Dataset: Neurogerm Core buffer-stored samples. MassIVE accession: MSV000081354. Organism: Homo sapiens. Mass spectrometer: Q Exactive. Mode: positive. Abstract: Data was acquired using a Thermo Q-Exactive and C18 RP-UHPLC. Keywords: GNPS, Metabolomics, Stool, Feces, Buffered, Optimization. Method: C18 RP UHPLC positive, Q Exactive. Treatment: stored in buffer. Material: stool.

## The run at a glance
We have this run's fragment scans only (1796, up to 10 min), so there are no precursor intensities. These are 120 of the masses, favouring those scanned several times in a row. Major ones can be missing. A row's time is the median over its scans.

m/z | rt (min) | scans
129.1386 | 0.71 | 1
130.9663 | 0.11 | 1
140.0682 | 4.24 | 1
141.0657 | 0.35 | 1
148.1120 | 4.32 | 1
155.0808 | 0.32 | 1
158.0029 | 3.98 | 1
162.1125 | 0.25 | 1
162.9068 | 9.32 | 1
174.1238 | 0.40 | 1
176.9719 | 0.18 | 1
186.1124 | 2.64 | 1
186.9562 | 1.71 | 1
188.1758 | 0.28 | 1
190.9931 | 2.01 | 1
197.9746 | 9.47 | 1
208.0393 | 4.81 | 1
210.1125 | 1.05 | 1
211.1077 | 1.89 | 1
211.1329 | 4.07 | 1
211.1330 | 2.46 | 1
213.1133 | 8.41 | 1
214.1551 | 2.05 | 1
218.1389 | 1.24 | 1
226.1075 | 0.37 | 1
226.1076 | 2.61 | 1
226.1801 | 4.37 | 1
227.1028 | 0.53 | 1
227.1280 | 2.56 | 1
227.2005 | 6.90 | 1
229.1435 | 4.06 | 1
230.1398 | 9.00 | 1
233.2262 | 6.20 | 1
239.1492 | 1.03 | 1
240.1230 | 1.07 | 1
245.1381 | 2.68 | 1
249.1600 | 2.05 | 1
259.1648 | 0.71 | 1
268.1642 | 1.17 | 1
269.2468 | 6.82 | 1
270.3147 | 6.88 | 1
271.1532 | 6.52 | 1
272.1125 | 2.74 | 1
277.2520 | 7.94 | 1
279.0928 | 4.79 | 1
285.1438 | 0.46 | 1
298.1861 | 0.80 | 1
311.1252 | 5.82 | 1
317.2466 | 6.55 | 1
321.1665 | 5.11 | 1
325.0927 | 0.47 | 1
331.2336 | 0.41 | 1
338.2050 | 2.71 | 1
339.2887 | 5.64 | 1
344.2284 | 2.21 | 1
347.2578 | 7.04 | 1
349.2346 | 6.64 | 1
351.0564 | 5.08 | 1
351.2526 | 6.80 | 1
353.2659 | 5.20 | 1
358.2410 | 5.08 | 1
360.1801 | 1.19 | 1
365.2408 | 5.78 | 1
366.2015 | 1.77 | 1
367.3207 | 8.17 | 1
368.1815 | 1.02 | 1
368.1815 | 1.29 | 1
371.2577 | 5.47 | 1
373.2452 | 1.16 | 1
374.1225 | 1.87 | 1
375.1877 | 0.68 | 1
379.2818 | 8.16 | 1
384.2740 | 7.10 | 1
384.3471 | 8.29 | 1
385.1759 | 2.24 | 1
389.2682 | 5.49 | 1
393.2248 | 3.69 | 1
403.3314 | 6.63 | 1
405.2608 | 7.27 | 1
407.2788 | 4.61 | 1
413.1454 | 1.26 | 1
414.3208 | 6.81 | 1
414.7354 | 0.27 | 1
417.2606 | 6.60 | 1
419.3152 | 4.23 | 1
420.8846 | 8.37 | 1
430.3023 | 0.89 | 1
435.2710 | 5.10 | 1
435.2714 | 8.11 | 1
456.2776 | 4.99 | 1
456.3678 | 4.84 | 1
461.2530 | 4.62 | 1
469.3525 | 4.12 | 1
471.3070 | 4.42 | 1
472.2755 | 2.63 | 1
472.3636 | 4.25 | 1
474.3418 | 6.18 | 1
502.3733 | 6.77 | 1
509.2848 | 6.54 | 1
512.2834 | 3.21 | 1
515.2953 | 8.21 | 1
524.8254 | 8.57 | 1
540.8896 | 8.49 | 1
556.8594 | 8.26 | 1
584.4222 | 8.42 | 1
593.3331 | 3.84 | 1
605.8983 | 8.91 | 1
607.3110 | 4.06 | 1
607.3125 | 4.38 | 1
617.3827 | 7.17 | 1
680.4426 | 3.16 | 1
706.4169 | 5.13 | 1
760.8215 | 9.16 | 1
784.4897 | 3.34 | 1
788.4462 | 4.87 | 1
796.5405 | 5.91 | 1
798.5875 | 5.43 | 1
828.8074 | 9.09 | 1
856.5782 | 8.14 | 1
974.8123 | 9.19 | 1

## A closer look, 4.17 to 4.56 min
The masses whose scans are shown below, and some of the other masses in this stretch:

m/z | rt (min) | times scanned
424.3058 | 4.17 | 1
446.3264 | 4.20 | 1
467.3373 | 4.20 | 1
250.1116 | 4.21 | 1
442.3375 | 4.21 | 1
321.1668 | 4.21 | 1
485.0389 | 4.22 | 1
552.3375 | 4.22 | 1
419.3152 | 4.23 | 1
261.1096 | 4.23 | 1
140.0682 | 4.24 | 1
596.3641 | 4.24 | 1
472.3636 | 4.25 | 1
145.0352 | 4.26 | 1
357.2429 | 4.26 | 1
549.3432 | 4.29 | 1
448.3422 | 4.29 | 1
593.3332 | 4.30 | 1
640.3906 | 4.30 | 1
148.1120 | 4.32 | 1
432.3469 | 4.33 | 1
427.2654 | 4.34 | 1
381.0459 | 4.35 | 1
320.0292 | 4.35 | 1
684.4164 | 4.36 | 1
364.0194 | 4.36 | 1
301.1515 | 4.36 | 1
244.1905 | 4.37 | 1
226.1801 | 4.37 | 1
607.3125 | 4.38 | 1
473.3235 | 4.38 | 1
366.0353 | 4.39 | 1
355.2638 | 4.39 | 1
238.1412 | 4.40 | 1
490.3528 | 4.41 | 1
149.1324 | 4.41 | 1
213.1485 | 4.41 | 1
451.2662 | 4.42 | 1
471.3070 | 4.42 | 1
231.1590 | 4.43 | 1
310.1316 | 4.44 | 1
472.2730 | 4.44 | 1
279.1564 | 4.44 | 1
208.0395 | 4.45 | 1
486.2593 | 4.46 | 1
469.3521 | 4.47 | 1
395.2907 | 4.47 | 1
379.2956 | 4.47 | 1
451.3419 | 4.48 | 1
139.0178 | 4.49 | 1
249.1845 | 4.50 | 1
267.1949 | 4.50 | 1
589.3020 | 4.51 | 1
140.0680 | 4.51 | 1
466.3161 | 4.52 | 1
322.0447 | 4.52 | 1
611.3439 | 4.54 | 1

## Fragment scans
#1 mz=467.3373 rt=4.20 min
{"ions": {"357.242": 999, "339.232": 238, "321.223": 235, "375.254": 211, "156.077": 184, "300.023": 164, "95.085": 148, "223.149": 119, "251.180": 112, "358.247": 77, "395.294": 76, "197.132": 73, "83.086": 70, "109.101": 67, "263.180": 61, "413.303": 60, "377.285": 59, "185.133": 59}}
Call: Ion formula probably C27H47O6+. Some main peaks are unassigned, so the spectrum may be mixed.

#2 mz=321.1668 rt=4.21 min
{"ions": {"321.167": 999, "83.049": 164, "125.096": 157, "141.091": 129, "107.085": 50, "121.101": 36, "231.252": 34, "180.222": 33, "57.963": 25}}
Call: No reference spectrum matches. Formula: undetermined. Low-mass fragments fit 141.091 C8H13O2+, 125.096 C8H13O+, 121.101 C9H13+, 107.085 C8H11+, 83.049 C5H7O+.

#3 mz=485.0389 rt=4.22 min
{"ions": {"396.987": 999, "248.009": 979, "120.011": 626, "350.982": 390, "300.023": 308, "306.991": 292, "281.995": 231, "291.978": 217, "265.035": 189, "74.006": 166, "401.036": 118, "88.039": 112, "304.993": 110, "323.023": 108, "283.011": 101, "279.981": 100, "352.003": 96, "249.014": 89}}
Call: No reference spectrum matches. Formula: undetermined. Low-mass fragments fit 88.039 C3H6NO2+.

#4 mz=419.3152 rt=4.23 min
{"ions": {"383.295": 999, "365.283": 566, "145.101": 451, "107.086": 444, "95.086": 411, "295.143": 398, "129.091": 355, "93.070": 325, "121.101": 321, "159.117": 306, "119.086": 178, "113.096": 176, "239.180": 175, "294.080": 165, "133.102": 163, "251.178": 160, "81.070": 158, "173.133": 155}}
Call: Composition C26H43O4+; not identified further.
Assigned peaks:
- m/z 81.070 C6H9+
- m/z 93.070 C7H9+
- m/z 95.086 C7H11+
- m/z 107.086 C8H11+
- m/z 113.096 C7H13O+
- m/z 119.086 C9H11+
- m/z 121.101 C9H13+
- m/z 129.091 C7H13O2+
- m/z 133.102 C10H13+
- m/z 145.101 C11H13+
- m/z 159.117 C12H15+
- m/z 173.133 C13H17+
- m/z 365.283 C26H37O+ loss of 3 H2O
- m/z 383.295 C26H39O2+ loss of 2 H2O

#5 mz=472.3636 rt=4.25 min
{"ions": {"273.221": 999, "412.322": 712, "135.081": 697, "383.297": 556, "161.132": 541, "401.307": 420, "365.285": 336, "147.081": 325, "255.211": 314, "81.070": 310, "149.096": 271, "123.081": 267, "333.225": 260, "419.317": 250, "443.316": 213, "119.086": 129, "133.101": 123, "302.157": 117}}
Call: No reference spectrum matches. Formula: undetermined. Low-mass fragments fit 161.132 C12H17+, 149.096 C10H13O+, 135.081 C9H11O+, 133.101 C10H13+, 123.081 C8H11O+, 119.086 C9H11+, 81.070 C6H9+.

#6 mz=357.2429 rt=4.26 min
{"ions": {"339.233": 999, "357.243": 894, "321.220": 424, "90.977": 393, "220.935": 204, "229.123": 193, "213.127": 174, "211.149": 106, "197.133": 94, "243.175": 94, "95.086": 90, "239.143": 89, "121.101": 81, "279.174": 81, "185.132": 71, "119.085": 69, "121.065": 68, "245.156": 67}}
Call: Composition C23H33O3+; not identified further.
Assigned peaks:
- m/z 95.086 C7H11+
- m/z 119.085 C9H11+
- m/z 121.065 C8H9O+
- m/z 121.101 C9H13+
- m/z 185.132 C14H17+
- m/z 197.133 C15H17+
- m/z 213.127 C15H17O+
- m/z 229.123 C15H17O2+
- m/z 239.143 C17H19O+
- m/z 243.175 C17H23O+
- m/z 279.174 C20H23O+
- m/z 321.220 C23H29O+ loss of 2 H2O
- m/z 339.233 C23H31O2+ loss of H2O
- m/z 357.243 C23H33O3+ (precursor)

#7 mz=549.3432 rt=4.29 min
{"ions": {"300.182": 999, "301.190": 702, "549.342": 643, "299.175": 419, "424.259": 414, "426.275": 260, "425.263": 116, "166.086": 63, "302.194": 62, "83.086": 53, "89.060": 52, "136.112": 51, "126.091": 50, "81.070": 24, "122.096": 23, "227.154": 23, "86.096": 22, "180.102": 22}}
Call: Likely formula C32H44N4O4 ([M+H]+, ion C32H45N4O4+). Class: Tetrapyrroles and derivatives.
Assigned peaks:
- m/z 83.086 C6H11+
- m/z 126.091 C7H12NO+
- m/z 136.112 C9H14N+
- m/z 166.086 C9H12NO2+
- m/z 299.175 C18H23N2O2+
- m/z 300.182 C18H24N2O2+•
- m/z 301.190 C18H25N2O2+
- m/z 424.259 C25H34N3O3+
- m/z 426.275 C25H36N3O3+
- m/z 549.342 C32H45N4O4+ (precursor)

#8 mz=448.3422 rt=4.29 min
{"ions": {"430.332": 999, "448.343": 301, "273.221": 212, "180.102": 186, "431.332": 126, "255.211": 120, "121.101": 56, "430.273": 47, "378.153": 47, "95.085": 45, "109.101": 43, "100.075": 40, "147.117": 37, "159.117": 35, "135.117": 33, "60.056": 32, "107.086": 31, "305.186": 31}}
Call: Composition C27H46NO4+; not identified further. Class: Steroids and steroid derivatives.
Assigned peaks:
- m/z 95.085 C7H11+
- m/z 100.075 C5H10NO+
- m/z 109.101 C8H13+
- m/z 121.101 C9H13+
- m/z 180.102 C10H14NO2+
- m/z 255.211 C19H27+
- m/z 273.221 C19H29O+
- m/z 430.332 C27H44NO3+ loss of H2O
- m/z 448.343 C27H46NO4+ (precursor)

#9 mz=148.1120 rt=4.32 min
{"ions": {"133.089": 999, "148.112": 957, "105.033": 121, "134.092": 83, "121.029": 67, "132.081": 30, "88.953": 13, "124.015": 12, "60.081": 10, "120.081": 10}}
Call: Composition C10H14N+; not identified further.

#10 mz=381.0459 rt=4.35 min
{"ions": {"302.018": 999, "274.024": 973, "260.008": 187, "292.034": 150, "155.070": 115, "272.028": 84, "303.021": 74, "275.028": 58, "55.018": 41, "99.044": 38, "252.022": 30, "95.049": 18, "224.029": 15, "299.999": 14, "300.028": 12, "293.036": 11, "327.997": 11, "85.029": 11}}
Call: Composition C14H13ClF3N2O5+; not identified further.
Assigned peaks:
- m/z 55.018 C3H3O+
- m/z 155.070 C8H11O3+
- m/z 260.008 C11H6ClF3NO+
- m/z 272.028 C12H9ClF2NO2+
- m/z 274.024 C12H8ClF3NO+
- m/z 292.034 C12H10ClF3NO2+ loss of C2H3NO3
- m/z 302.018 C13H8ClF3NO2+ loss of CH5NO3

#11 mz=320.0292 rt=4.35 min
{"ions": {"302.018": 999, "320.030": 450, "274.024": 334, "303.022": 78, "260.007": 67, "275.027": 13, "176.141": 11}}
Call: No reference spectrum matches. Formula candidates: C14H10F3KNO2+ 0.63. If right, neutral C14H10F3NO2, [M+K]+. Under C14H10F3KNO2+: assigned product ions: 302.018 C14H8F3KNO+, 274.024 C13H8F3KN+, 260.007 C12H6F3KN+. Precursor loses H2O to 302.018, CH2O2 to 274.024.

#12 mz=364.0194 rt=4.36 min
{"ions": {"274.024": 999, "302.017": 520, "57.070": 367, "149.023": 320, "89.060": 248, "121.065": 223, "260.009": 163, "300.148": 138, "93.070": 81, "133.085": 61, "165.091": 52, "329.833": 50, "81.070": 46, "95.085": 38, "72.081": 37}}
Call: Ion formula probably C14H10ClF3NO5+. Another ion of the same compound would help confirm this.
Assigned peaks:
- m/z 57.070 C4H9+
- m/z 81.070 C6H9+
- m/z 89.060 C4H9O2+
- m/z 93.070 C7H9+
- m/z 149.023 C8H5O3+
- m/z 260.009 C11H6ClF3NO+
- m/z 274.024 C12H8ClF3NO+ loss of C2H2O4
- m/z 302.017 C13H8ClF3NO2+ loss of CH2O3

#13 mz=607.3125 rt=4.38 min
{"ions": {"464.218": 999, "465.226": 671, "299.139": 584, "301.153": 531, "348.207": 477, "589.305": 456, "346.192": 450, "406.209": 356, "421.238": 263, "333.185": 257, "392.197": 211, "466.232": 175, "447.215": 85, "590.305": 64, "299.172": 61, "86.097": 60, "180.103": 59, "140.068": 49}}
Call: Likely formula C33H42N4O7 ([M+H]+, ion C33H43N4O7+).
Assigned peaks:
- m/z 86.097 C5H12N+
- m/z 180.103 C10H14NO2+
- m/z 299.139 C17H19N2O3+
- m/z 299.172 C13H23N4O4+
- m/z 301.153 C17H21N2O3+
- m/z 333.185 C23H25O2+
- m/z 346.192 C22H24N3O+
- m/z 348.207 C22H26N3O+
- m/z 392.197 C23H26N3O3+
- m/z 406.209 C21H30N2O6+•
- m/z 421.238 C27H33O4+
- m/z 464.218 C26H30N3O5+
- m/z 465.226 C28H33O6+
- m/z 466.232 C26H32N3O5+
- m/z 589.305 C33H41N4O6+ loss of H2O

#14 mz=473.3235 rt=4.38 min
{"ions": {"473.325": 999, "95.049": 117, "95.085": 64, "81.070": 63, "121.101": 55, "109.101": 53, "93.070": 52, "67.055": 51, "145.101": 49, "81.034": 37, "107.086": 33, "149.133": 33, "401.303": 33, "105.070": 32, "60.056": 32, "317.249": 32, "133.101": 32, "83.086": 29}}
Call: Composition C27H46NaO5+; not identified further. Another ion of the same compound would help confirm this.
Assigned peaks:
- m/z 67.055 C5H7+
- m/z 81.034 C5H5O+
- m/z 81.070 C6H9+
- m/z 83.086 C6H11+
- m/z 93.070 C7H9+
- m/z 95.049 C6H7O+
- m/z 95.085 C7H11+
- m/z 105.070 C8H9+
- m/z 107.086 C8H11+
- m/z 109.101 C8H13+
- m/z 121.101 C9H13+
- m/z 133.101 C10H13+
- m/z 145.101 C11H13+
- m/z 149.133 C11H17+
- m/z 317.249 C21H33O2+
- m/z 473.325 C27H46NaO5+ (precursor)

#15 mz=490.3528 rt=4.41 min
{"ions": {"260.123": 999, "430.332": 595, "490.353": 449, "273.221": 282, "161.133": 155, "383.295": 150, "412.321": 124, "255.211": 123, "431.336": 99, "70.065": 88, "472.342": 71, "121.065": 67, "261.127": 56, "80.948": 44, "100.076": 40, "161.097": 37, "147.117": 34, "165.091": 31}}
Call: Likely formula C29H47NO5 ([M+H]+, ion C29H48NO5+). Class: Steroids and steroid derivatives.
Chance of each structure for C29H47NO5 [M+H]+:
- 10% CC(=O)OC1CC(CO)CNC12OC1CC3C4CCC5CC(O)CCC5(C)C4CCC3(C)C1C2C (in silico)
- 90% other
Assigned peaks:
- m/z 70.065 C4H8N+
- m/z 121.065 C8H9O+
- m/z 161.133 C12H17+
- m/z 255.211 C19H27+
- m/z 273.221 C19H29O+
- m/z 383.295 C26H39O2+
- m/z 412.321 C27H42NO2+ loss of C2H6O3
- m/z 430.332 C27H44NO3+ loss of C2H4O2
- m/z 472.342 C29H46NO4+ loss of H2O
- m/z 490.353 C29H48NO5+ (precursor)

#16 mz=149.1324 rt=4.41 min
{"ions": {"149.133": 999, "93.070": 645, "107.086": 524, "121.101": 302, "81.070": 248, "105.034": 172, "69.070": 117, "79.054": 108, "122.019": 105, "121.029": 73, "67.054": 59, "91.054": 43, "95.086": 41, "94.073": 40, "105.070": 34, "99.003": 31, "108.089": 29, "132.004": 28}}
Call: Composition C11H17+; not identified further.
Assigned peaks:
- m/z 67.054 C5H7+ loss of C6H10
- m/z 69.070 C5H9+ loss of C6H8
- m/z 79.054 C6H7+ loss of C5H10
- m/z 81.070 C6H9+ loss of C5H8
- m/z 91.054 C7H7+ loss of C4H10
- m/z 93.070 C7H9+ loss of C4H8
- m/z 95.086 C7H11+ loss of C4H6
- m/z 105.070 C8H9+ loss of C3H8
- m/z 107.086 C8H11+ loss of C3H6
- m/z 121.101 C9H13+ loss of C2H4
- m/z 149.133 C11H17+ (precursor)

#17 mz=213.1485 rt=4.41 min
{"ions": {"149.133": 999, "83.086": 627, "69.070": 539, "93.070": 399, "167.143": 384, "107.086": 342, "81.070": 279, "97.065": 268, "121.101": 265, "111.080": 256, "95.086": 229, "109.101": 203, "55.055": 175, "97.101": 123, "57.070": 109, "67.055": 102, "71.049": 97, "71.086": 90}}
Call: Neutral formula C12H22O4 ([M+H-H2O]+); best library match Dodecanedioic acid, SMILES O=C(O)CCCCCCCCCCC(=O)O. In shorthand, FA 12:1;O2. Chain, branch and double-bond positions are not determined.
Assigned peaks:
- m/z 55.055 C4H7+
- m/z 57.070 C4H9+
- m/z 67.055 C5H7+
- m/z 69.070 C5H9+
- m/z 71.049 C4H7O+
- m/z 71.086 C5H11+
- m/z 81.070 C6H9+
- m/z 83.086 C6H11+
- m/z 93.070 C7H9+
- m/z 95.086 C7H11+
- m/z 97.065 C6H9O+
- m/z 97.101 C7H13+
- m/z 107.086 C8H11+
- m/z 109.101 C8H13+
- m/z 111.080 C7H11O+
- m/z 121.101 C9H13+ loss of C3H8O3
- m/z 149.133 C11H17+ loss of CH2O2 + H2O
- m/z 167.143 C11H19O+ loss of CH2O2

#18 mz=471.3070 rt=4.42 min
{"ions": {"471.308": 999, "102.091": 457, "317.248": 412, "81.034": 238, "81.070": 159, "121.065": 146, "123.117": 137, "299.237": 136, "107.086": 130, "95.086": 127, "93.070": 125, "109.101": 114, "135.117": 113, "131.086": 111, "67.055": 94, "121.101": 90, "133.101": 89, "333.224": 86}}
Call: Ion formula probably C24H43N2O7+. A better scan would help confirm this.
Assigned peaks:
- m/z 67.055 C5H7+
- m/z 81.034 C5H5O+
- m/z 81.070 C6H9+
- m/z 93.070 C7H9+
- m/z 95.086 C7H11+
- m/z 102.091 C5H12NO+
- m/z 107.086 C8H11+
- m/z 109.101 C8H13+
- m/z 121.065 C8H9O+
- m/z 121.101 C9H13+
- m/z 123.117 C9H15+
- m/z 131.086 C10H11+
- m/z 133.101 C10H13+
- m/z 135.117 C10H15+
- m/z 299.237 C21H31O+
- m/z 317.248 C21H33O2+
- m/z 471.308 C24H43N2O7+ (precursor)

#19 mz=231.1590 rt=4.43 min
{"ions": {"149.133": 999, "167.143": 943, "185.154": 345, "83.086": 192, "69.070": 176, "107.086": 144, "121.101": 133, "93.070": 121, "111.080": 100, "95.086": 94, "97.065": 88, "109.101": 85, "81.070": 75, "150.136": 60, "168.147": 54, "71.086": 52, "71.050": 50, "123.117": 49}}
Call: Elutes with scan 17, and together they fit one molecule, C12H22O4, as [M+H-H2O]+ there and [M+H]+ here. The ion is then C12H23O4+.
Chance of each structure for C12H22O4 [M+H]+:
- 40% Dodecanedioic acid, O=C(O)CCCCCCCCCCC(=O)O
- 60% other
Assigned peaks:
- m/z 69.070 C5H9+
- m/z 71.050 C4H7O+
- m/z 71.086 C5H11+
- m/z 81.070 C6H9+
- m/z 83.086 C6H11+
- m/z 93.070 C7H9+
- m/z 95.086 C7H11+
- m/z 97.065 C6H9O+
- m/z 107.086 C8H11+
- m/z 109.101 C8H13+
- m/z 111.080 C7H11O+
- m/z 121.101 C9H13+
- m/z 123.117 C9H15+
- m/z 149.133 C11H17+
- m/z 167.143 C11H19O+ loss of CH2O2 + H2O
- m/z 185.154 C11H21O2+ loss of CH2O2

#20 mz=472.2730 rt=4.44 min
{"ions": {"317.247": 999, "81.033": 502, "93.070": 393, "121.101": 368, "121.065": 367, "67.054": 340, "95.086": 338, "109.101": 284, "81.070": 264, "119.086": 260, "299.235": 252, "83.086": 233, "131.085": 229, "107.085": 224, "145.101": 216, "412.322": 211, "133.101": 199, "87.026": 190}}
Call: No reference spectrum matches. Formula candidates: C24H42NO6S+ 0.39. Low-mass fragments fit 145.101 C11H13+, 133.101 C10H13+, 131.085 C10H11+, 121.101 C9H13+, 119.086 C9H11+, 109.101 C8H13+, 107.085 C8H11+, 95.086 C7H11+, 93.070 C7H9+, 83.086 C6H11+, 81.070 C6H9+, 67.054 C5H7+.

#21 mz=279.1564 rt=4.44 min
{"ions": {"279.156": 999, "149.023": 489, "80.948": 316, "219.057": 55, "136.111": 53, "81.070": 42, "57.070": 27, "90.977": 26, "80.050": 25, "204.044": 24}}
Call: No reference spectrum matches. Formula: undetermined. Low-mass fragments fit 136.111 C9H14N+, 81.070 C6H9+, 80.050 C5H6N+, 57.070 C4H9+.

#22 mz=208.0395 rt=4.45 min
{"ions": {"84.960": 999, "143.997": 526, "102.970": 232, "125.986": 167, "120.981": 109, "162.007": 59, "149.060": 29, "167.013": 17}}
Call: Probably not a sample metabolite as such: calcium adduct ion, CaC7H10N3O2+.

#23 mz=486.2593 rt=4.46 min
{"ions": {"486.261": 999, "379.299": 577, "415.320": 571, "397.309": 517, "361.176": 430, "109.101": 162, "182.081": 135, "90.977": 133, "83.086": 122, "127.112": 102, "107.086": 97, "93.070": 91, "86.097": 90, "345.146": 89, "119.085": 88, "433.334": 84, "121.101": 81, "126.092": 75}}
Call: Ion formula probably C26H36N3O6+. A better scan would help confirm this.

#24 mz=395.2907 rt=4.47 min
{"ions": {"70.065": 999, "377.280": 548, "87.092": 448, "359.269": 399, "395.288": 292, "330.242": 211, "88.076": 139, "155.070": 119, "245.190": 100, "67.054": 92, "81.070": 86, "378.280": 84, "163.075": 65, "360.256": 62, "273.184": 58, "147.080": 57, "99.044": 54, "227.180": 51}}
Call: Likely formula C22H38N2O4 ([M+H]+, ion C22H39N2O4+).
Assigned peaks:
- m/z 67.054 C5H7+
- m/z 70.065 C4H8N+
- m/z 81.070 C6H9+
- m/z 87.092 C4H11N2+
- m/z 88.076 C4H10NO+
- m/z 99.044 C5H7O2+
- m/z 147.080 C10H11O+
- m/z 155.070 C8H11O3+
- m/z 163.075 C10H11O2+
- m/z 245.190 C17H25O+
- m/z 330.242 C21H32NO2+
- m/z 359.269 C22H35N2O2+ loss of 2 H2O
- m/z 377.280 C22H37N2O3+ loss of H2O
- m/z 395.288 C22H39N2O4+ (precursor)

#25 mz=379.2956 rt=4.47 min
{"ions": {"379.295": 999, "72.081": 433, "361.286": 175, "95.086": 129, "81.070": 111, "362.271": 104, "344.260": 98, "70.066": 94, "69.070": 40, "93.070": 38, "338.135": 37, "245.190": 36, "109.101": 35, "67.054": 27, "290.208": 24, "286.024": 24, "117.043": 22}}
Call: Composition C22H39N2O3+; not identified further.
Assigned peaks:
- m/z 67.054 C5H7+
- m/z 69.070 C5H9+
- m/z 70.066 C4H8N+
- m/z 72.081 C4H10N+
- m/z 81.070 C6H9+
- m/z 93.070 C7H9+
- m/z 95.086 C7H11+
- m/z 109.101 C8H13+
- m/z 245.190 C17H25O+
- m/z 344.260 C22H34NO2+ loss of H2O + NH3
- m/z 361.286 C22H37N2O2+ loss of H2O
- m/z 362.271 C22H36NO3+ loss of NH3
- m/z 379.295 C22H39N2O3+ (precursor)

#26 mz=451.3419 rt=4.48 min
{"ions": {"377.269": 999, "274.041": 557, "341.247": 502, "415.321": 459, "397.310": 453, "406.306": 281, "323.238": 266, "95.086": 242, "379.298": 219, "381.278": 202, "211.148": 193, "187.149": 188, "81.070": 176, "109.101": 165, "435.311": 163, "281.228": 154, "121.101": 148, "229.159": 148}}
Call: Composition C27H47O5+; not identified further.
Assigned peaks:
- m/z 81.070 C6H9+
- m/z 95.086 C7H11+
- m/z 109.101 C8H13+
- m/z 121.101 C9H13+
- m/z 187.149 C14H19+
- m/z 211.148 C16H19+
- m/z 229.159 C16H21O+
- m/z 377.269 C23H37O4+ loss of C4H10O
- m/z 379.298 C27H39O+
- m/z 381.278 C26H37O2+
- m/z 397.310 C27H41O2+ loss of 3 H2O
- m/z 406.306 C25H42O4+•
- m/z 415.321 C27H43O3+ loss of 2 H2O
- m/z 435.311 C26H43O5+ loss of CH4

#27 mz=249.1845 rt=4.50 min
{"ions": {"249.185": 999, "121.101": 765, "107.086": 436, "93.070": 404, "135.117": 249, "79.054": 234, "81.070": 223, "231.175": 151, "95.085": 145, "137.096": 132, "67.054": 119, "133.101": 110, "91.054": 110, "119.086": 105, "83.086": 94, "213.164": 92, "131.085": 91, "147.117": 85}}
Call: Composition C16H25O2+; not identified further.
Assigned peaks:
- m/z 67.054 C5H7+
- m/z 79.054 C6H7+
- m/z 81.070 C6H9+
- m/z 83.086 C6H11+
- m/z 91.054 C7H7+
- m/z 93.070 C7H9+
- m/z 95.085 C7H11+
- m/z 107.086 C8H11+
- m/z 119.086 C9H11+
- m/z 121.101 C9H13+
- m/z 131.085 C10H11+
- m/z 133.101 C10H13+
- m/z 135.117 C10H15+
- m/z 137.096 C9H13O+
- m/z 147.117 C11H15+
- m/z 213.164 C16H21+ loss of 2 H2O
- m/z 231.175 C16H23O+ loss of H2O
- m/z 249.185 C16H25O2+ (precursor)

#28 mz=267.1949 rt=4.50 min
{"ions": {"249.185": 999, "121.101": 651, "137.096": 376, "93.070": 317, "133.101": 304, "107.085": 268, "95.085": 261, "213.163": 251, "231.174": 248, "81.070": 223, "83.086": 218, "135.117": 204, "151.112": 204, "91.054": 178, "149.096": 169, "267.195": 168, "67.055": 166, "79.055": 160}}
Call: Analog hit: FA 18:2;O3 | [M+H-2H2O]+ | delta -26.0157 | -C2H2. (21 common, 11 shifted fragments) Ion formula C16H27O3+. The scaffold is a hypothesis.
Assigned peaks:
- m/z 67.055 C5H7+
- m/z 79.055 C6H7+
- m/z 81.070 C6H9+
- m/z 83.086 C6H11+
- m/z 91.054 C7H7+
- m/z 93.070 C7H9+
- m/z 95.085 C7H11+
- m/z 107.085 C8H11+
- m/z 121.101 C9H13+
- m/z 133.101 C10H13+
- m/z 135.117 C10H15+
- m/z 137.096 C9H13O+
- m/z 149.096 C10H13O+
- m/z 151.112 C10H15O+
- m/z 213.163 C16H21+ loss of 3 H2O
- m/z 231.174 C16H23O+ loss of 2 H2O
- m/z 249.185 C16H25O2+ loss of H2O
- m/z 267.195 C16H27O3+ (precursor)

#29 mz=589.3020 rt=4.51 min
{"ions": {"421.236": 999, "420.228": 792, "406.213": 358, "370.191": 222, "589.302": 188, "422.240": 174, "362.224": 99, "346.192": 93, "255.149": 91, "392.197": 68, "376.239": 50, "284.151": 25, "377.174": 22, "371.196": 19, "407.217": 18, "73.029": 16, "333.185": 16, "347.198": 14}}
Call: Ion formula probably C33H41N4O6+. Another ion of the same compound would help confirm this.
Assigned peaks:
- m/z 255.149 C16H19N2O+
- m/z 346.192 C22H24N3O+
- m/z 370.191 C24H24N3O+
- m/z 376.239 C24H30N3O+
- m/z 392.197 C23H26N3O3+
- m/z 406.213 C24H28N3O3+
- m/z 420.228 C25H30N3O3+
- m/z 589.302 C33H41N4O6+ (precursor)

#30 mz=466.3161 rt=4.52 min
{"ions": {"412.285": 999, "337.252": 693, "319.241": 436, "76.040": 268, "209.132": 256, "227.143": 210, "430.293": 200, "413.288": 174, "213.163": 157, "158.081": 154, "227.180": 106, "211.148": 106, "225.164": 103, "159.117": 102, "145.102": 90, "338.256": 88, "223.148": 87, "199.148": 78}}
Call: Putatively glycocholic acid (C26H43NO6, [M+H]+): CC(CCC(=O)NCC(=O)O)C1CCC2C3C(O)CC4CC(O)CCC4(C)C3CC(O)C12C.
Assigned peaks:
- m/z 76.040 C2H6NO2+
- m/z 145.102 C11H13+
- m/z 158.081 C7H12NO3+ (piece *C(C)CCC(=O)NCC(=O)O)
- m/z 159.117 C12H15+
- m/z 199.148 C15H19+
- m/z 209.132 C16H17+
- m/z 211.148 C16H19+
- m/z 213.163 C16H21+
- m/z 223.148 C17H19+
- m/z 225.164 C17H21+
- m/z 227.143 C16H19O+
- m/z 227.180 C17H23+
- m/z 319.241 C24H31+
- m/z 337.252 C24H33O+
- m/z 412.285 C26H38NO3+ loss of 3 H2O
- m/z 430.293 C26H40NO4+ loss of 2 H2O

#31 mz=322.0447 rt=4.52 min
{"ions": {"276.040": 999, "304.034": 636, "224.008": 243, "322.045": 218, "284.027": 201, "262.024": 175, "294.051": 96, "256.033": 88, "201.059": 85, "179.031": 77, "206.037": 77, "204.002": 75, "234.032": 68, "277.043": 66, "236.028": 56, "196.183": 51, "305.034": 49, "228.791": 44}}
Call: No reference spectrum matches. Formula: undetermined. Precursor loses H2O to 304.034, CH2O2 to 276.040, C2H4O2 to 262.024.

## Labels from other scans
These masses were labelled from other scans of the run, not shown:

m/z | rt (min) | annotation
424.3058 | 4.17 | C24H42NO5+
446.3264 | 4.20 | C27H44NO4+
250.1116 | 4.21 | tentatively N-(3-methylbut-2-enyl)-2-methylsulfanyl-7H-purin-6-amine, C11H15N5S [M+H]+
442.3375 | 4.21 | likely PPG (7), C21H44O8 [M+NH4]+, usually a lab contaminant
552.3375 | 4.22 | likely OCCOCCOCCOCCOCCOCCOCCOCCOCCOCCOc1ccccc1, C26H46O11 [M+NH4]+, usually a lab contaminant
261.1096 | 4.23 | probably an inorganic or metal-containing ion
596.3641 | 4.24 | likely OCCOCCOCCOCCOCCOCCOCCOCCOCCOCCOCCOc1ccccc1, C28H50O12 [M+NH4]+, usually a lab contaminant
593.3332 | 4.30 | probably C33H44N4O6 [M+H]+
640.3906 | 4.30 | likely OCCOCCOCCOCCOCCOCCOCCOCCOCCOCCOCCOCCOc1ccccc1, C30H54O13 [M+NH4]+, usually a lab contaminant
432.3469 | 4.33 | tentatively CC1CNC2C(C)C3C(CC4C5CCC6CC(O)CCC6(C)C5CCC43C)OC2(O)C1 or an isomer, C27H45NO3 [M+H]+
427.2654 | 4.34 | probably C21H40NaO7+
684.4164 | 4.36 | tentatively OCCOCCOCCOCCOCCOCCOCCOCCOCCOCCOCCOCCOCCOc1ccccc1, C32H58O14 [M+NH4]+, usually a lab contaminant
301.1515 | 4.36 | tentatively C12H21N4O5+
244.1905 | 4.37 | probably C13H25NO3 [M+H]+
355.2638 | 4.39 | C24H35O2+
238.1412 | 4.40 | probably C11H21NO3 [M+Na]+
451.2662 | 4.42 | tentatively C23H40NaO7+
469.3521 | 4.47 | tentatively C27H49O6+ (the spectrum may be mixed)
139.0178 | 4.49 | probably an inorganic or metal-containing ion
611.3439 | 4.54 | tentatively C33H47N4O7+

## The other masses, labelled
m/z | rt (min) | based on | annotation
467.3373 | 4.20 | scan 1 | tentatively C27H47O6+ (the spectrum may be mixed)
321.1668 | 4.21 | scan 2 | unassigned
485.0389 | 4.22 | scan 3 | unassigned
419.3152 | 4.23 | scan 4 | C26H43O4+
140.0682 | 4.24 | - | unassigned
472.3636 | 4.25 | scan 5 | unassigned
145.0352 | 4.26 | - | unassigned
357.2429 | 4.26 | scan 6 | C23H33O3+
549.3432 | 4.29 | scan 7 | probably C32H44N4O4 [M+H]+
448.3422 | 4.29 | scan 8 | C27H46NO4+
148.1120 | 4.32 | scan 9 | C10H14N+
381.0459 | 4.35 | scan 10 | C14H13ClF3N2O5+
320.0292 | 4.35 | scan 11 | unassigned
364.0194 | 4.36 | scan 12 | tentatively C14H10ClF3NO5+
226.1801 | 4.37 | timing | probably [M+H-H2O]+ of the molecule that gives 244.1905 (C13H25NO3)
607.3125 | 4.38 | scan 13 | probably C33H42N4O7 [M+H]+
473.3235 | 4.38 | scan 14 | probably C27H46NaO5+
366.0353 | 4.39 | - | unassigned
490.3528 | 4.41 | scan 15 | probably C29H47NO5 [M+H]+
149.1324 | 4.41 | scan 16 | C11H17+
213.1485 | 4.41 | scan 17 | putatively Dodecanedioic acid or an isomer, C12H22O4 [M+H-H2O]+
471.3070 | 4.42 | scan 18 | tentatively C24H43N2O7+
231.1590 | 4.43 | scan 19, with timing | probably [M+H]+ of the molecule that gives 213.1485 (putatively Dodecanedioic acid or an isomer)
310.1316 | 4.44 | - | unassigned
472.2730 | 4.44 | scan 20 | unassigned
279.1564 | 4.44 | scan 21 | unassigned
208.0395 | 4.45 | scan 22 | probably a calcium adduct ion
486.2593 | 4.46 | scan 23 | tentatively C26H36N3O6+
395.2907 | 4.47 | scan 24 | probably C22H38N2O4 [M+H]+
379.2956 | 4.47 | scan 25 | C22H39N2O3+
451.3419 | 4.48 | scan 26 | C27H47O5+
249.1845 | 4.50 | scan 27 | C16H25O2+
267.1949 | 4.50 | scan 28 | C16H27O3+
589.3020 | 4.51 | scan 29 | tentatively C33H41N4O6+
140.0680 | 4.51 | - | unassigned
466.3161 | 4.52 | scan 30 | putatively glycocholic acid, C26H43NO6 [M+H]+
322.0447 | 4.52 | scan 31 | unassigned

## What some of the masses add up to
- At 4.37 min, 2 masses probably come from one molecule, C13H25NO3: 244.1905 [M+H]+ and 226.1801 [M+H-H2O]+.
- At 4.41 min, 2 masses probably come from one molecule, putatively Dodecanedioic acid or an isomer (C12H22O4): 213.1485 [M+H-H2O]+ and 231.1590 [M+H]+.